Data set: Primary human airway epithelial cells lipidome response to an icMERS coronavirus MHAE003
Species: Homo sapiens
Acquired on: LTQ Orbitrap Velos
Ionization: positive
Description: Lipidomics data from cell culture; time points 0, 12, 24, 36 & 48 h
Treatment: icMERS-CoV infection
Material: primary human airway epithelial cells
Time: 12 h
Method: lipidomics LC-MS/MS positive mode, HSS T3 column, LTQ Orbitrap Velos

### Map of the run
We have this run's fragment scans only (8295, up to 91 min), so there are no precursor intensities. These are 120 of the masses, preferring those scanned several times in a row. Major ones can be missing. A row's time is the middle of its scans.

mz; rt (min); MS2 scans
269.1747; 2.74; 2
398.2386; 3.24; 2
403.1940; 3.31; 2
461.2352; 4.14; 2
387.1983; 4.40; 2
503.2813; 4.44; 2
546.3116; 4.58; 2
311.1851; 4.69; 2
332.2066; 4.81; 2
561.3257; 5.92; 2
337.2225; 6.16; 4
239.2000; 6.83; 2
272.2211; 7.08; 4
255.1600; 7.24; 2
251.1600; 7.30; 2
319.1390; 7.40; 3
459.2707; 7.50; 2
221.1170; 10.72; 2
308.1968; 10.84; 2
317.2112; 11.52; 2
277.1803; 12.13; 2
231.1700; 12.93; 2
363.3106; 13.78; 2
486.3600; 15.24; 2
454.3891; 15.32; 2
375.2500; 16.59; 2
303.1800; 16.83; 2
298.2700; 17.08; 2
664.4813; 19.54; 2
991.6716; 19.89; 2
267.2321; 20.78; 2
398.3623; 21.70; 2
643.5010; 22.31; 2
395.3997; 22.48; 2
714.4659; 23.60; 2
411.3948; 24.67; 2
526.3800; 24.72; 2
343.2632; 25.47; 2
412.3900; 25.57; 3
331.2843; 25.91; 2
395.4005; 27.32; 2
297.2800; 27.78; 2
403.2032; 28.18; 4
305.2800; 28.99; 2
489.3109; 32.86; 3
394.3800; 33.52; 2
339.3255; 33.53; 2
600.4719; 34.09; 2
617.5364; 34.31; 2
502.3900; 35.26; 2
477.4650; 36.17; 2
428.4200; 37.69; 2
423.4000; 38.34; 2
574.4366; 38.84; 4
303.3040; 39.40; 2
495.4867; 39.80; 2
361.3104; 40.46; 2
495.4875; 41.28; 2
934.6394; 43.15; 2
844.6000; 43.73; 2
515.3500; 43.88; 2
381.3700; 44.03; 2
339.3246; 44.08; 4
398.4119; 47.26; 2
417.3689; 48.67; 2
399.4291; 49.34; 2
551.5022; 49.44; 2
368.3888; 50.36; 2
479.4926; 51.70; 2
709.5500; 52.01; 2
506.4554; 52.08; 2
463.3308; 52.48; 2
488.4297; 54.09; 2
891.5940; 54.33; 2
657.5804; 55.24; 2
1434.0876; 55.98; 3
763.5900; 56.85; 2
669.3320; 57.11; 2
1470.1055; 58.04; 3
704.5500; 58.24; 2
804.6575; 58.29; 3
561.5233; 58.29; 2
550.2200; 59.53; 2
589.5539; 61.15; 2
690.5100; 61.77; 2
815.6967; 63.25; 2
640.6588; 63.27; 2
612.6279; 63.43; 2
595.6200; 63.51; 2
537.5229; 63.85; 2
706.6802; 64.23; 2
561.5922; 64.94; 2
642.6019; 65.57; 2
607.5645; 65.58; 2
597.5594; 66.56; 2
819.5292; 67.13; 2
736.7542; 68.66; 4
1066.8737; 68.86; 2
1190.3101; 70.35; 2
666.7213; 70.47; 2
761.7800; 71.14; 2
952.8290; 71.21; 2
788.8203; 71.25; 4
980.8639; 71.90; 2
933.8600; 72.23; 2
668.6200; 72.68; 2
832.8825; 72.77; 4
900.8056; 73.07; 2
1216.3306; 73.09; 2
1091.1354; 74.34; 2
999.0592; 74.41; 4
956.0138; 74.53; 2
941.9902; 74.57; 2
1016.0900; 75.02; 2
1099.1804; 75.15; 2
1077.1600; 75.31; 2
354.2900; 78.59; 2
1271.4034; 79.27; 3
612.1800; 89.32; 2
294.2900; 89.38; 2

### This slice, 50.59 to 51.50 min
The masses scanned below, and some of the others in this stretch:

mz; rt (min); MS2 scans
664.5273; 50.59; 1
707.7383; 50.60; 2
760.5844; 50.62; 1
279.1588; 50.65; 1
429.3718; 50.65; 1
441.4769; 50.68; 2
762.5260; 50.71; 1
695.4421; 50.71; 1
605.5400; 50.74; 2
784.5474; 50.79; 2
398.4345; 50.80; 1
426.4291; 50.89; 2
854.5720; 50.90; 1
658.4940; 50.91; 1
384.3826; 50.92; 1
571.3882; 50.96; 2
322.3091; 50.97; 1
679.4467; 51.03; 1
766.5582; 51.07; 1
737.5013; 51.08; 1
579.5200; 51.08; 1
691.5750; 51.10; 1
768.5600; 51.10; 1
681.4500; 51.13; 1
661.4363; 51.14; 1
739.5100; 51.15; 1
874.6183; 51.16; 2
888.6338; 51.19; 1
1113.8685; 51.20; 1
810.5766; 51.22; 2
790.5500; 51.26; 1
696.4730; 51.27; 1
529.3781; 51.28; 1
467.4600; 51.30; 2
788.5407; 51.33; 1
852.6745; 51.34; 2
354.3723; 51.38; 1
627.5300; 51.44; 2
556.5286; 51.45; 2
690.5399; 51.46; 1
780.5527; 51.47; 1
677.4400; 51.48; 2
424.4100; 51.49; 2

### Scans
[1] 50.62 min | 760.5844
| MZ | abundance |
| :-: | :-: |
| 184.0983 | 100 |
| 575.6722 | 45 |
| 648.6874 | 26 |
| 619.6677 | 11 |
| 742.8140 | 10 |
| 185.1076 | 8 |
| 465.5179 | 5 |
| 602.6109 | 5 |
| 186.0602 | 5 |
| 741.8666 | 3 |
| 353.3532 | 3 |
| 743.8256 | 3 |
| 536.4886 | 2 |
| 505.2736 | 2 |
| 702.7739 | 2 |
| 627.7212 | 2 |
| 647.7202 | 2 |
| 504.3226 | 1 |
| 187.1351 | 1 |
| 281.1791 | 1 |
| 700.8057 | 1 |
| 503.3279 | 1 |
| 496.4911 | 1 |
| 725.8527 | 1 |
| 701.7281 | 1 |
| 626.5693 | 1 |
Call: Tentative composition C42H83NO8P+. This scan alone may not settle the call.

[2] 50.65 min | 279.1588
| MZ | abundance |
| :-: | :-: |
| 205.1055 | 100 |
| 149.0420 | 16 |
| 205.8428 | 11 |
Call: Tentative composition C16H23O4+. This scan alone may not settle the call. Some main peaks are unassigned, so the spectrum may be mixed.

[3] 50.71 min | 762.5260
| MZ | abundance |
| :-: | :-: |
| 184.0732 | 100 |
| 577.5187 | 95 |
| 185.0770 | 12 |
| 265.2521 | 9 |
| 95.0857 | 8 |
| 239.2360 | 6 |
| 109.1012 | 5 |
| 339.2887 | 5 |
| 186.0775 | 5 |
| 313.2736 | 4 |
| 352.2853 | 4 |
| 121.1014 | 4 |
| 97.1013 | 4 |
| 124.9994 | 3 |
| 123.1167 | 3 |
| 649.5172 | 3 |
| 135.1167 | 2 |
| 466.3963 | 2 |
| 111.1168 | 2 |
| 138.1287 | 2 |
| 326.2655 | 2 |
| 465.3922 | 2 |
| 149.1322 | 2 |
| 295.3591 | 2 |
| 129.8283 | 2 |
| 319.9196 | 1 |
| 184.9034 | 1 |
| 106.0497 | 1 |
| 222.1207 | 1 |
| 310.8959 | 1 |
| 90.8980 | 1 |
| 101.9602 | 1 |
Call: Lipid: PS 34:1 (C40H76NO10P, [M+H]+). Only the total of carbons and double bonds is known.

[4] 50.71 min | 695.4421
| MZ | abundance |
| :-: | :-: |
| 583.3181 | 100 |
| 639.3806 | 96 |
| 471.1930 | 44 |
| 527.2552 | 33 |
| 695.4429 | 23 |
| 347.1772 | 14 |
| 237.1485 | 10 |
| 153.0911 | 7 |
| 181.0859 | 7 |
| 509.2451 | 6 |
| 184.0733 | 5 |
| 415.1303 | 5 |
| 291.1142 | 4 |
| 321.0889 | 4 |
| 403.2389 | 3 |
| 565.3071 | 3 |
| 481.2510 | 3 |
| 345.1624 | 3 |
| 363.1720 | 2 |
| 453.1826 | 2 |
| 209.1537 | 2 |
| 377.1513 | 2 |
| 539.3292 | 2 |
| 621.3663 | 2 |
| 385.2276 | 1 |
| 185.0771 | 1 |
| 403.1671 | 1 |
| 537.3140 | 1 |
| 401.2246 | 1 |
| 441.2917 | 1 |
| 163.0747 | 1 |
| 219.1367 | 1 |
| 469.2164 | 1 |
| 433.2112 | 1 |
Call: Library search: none. Formula candidates: C42H64O6P+ 0.11. Mass differences fit C4H8 to 639.3806.

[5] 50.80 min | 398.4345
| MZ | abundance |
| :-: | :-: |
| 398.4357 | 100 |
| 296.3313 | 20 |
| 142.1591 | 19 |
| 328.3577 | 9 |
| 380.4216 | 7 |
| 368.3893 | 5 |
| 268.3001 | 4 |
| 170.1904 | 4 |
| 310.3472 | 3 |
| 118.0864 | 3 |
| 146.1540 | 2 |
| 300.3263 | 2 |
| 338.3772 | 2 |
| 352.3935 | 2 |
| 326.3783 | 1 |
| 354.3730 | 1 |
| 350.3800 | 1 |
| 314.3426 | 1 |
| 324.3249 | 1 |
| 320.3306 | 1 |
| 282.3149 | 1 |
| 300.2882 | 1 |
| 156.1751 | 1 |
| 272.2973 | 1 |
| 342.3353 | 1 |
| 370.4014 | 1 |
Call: Ion C26H56NO+, likely [M+H]+ of C26H55NO; structure open.

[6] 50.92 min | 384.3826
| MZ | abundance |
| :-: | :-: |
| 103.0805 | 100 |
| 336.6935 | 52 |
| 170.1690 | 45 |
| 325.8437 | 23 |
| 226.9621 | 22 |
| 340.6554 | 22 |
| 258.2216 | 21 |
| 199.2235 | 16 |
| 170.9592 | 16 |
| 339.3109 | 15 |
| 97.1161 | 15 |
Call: Tentative composition C24H50NO2+. Some main peaks are unassigned, so the spectrum may be mixed.

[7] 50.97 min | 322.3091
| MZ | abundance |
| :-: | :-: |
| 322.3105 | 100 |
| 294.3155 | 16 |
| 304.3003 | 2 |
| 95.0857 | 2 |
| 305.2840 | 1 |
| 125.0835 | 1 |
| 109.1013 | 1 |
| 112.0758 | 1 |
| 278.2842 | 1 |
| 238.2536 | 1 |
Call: Ion C21H40NO+, likely [M+H]+ of C21H39NO; structure open.

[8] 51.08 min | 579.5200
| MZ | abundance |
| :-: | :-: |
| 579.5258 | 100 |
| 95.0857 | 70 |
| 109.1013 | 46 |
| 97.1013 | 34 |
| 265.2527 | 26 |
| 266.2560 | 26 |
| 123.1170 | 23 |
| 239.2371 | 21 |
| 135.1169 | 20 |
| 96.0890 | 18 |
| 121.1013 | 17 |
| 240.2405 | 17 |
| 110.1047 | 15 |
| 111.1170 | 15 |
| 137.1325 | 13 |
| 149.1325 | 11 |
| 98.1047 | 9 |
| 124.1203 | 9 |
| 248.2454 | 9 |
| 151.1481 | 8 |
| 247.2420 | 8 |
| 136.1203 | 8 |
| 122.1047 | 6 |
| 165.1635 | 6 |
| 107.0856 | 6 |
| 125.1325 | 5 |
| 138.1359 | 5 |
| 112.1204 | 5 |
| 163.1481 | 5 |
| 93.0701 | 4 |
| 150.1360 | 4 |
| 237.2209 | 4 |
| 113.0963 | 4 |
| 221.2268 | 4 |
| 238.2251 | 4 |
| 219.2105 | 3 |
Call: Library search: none. Formula: undetermined. By mass alone: 135.1169 C10H15+, 123.1170 C9H15+, 109.1013 C8H13+, 97.1013 C7H13+, 95.0857 C7H11+.

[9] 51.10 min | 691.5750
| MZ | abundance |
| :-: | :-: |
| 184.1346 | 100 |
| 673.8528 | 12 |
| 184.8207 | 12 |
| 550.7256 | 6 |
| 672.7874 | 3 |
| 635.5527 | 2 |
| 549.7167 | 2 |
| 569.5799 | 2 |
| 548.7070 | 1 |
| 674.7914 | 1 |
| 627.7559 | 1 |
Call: Likely inorganic or metal-containing ion.

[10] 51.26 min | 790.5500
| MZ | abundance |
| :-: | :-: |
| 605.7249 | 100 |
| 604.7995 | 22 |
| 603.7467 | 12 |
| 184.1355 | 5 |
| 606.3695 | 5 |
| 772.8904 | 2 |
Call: Tentative composition C42H79NO10P+. What was isolated is the M+2 isotope of that ion.

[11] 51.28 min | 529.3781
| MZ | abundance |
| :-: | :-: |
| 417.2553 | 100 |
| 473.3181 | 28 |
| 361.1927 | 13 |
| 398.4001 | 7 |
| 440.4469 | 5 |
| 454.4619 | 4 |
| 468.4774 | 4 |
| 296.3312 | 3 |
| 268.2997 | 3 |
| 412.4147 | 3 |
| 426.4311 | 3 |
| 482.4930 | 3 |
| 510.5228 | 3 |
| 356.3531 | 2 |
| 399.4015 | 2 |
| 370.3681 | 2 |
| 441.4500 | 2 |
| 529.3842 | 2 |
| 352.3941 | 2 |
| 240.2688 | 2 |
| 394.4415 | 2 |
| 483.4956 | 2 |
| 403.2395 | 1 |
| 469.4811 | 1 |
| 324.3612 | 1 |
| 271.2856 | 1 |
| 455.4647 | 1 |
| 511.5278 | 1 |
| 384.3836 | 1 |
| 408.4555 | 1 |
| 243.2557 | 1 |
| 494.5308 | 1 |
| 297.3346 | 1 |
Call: Ion C33H54O3P+, likely [M+H]+ of C33H53O3P; structure open. Class: Benzene and substituted derivatives.

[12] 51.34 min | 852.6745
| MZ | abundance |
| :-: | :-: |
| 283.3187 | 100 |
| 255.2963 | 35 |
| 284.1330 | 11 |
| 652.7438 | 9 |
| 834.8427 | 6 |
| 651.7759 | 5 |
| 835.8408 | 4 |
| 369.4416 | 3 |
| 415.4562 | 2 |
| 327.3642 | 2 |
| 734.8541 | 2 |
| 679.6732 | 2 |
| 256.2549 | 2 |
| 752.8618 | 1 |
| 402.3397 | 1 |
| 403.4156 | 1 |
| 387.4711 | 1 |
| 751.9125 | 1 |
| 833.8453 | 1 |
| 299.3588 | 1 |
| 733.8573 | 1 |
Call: Composition C46H94NO12+; not identified further. This scan alone may not settle the call. Some main peaks are unassigned, so the spectrum may be mixed.

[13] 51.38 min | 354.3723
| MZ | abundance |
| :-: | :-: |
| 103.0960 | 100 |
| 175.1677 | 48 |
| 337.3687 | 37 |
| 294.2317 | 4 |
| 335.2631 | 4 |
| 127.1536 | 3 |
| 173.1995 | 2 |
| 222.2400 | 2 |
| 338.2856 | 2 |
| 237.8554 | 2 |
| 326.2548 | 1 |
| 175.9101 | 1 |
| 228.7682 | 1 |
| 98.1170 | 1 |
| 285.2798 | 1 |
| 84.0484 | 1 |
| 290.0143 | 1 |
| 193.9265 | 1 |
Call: Tentative composition C23H48NO+. Some main peaks are unassigned, so the spectrum may be mixed.

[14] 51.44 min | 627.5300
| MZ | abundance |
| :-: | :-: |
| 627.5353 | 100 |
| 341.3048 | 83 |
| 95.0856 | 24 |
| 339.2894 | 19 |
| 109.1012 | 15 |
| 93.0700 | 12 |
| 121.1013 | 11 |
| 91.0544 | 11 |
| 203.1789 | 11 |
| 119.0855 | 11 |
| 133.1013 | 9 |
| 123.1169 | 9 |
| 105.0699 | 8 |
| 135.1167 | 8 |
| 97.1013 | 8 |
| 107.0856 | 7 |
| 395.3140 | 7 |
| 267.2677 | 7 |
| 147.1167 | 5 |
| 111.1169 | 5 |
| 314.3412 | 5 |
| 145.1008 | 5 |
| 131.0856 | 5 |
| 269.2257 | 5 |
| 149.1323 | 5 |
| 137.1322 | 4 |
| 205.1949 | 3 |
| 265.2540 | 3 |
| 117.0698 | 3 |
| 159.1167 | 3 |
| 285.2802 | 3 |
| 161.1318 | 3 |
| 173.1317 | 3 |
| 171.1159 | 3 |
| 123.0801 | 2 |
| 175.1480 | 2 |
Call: Tentative composition C41H71O4+.

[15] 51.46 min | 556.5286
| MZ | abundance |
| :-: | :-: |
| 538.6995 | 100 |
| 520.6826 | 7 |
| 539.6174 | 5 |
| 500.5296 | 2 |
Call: Tentative composition C34H70NO4+. Some main peaks are unassigned, so the spectrum may be mixed.

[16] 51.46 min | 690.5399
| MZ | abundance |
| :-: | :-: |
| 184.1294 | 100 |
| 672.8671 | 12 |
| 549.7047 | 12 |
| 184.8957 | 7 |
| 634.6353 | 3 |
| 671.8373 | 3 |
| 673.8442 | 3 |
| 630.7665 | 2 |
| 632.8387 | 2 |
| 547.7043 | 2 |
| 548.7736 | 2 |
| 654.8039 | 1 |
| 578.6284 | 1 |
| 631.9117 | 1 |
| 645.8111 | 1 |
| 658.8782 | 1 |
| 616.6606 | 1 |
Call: Composition C38H77NO7P+; not identified further. This scan alone may not settle the call. Some main peaks are unassigned, so the spectrum may be mixed.

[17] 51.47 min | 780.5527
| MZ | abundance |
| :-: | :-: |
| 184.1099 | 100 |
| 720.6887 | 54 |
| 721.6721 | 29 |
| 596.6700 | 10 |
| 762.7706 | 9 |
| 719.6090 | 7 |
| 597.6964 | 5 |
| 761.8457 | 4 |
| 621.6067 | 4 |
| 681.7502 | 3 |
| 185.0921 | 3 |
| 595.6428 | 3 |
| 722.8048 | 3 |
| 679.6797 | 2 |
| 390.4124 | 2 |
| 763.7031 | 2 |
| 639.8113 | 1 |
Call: A weak lead: PC 36:5, C44H78NO8P, [M+H]+.

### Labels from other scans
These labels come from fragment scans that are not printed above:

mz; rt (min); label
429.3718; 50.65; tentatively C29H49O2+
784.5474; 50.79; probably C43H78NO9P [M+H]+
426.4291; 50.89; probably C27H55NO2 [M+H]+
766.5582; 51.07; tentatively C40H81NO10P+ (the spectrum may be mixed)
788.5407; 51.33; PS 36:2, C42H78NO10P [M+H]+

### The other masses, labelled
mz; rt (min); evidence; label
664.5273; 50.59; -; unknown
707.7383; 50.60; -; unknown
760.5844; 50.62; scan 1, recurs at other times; tentatively C42H83NO8P+ (perhaps background, or a peak's tail)
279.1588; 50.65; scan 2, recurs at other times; tentatively C16H23O4+ (the spectrum may be mixed) (perhaps background, or a peak's tail)
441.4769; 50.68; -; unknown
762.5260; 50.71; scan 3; PS 34:1, C40H76NO10P [M+H]+
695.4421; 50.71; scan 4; unknown
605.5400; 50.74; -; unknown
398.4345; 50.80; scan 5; probably C26H55NO [M+H]+
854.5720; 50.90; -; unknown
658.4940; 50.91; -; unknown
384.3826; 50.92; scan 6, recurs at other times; tentatively C24H50NO2+ (the spectrum may be mixed) (perhaps background, or a peak's tail)
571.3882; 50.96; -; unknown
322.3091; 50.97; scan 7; probably C21H39NO [M+H]+
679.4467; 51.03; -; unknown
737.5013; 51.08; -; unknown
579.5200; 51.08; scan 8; unknown
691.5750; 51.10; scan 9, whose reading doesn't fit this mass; unknown
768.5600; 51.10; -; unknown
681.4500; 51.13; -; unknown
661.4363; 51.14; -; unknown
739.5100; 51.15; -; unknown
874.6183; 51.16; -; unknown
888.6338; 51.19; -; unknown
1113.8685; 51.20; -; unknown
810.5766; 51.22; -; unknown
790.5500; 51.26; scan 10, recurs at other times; perhaps an isotope peak of C42H79NO10P+ (perhaps background, or a peak's tail)
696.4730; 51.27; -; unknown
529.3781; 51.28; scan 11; probably C33H53O3P [M+H]+
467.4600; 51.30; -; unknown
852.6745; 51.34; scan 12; probably C46H94NO12+ (the spectrum may be mixed)
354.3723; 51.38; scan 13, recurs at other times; tentatively C23H48NO+ (the spectrum may be mixed) (perhaps background, or a peak's tail)
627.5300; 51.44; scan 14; tentatively C41H71O4+
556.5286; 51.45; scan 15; tentatively C34H70NO4+ (the spectrum may be mixed)
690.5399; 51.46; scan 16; probably C38H77NO7P+ (the spectrum may be mixed)
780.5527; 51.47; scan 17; tentatively PC 36:5, C44H78NO8P [M+H]+
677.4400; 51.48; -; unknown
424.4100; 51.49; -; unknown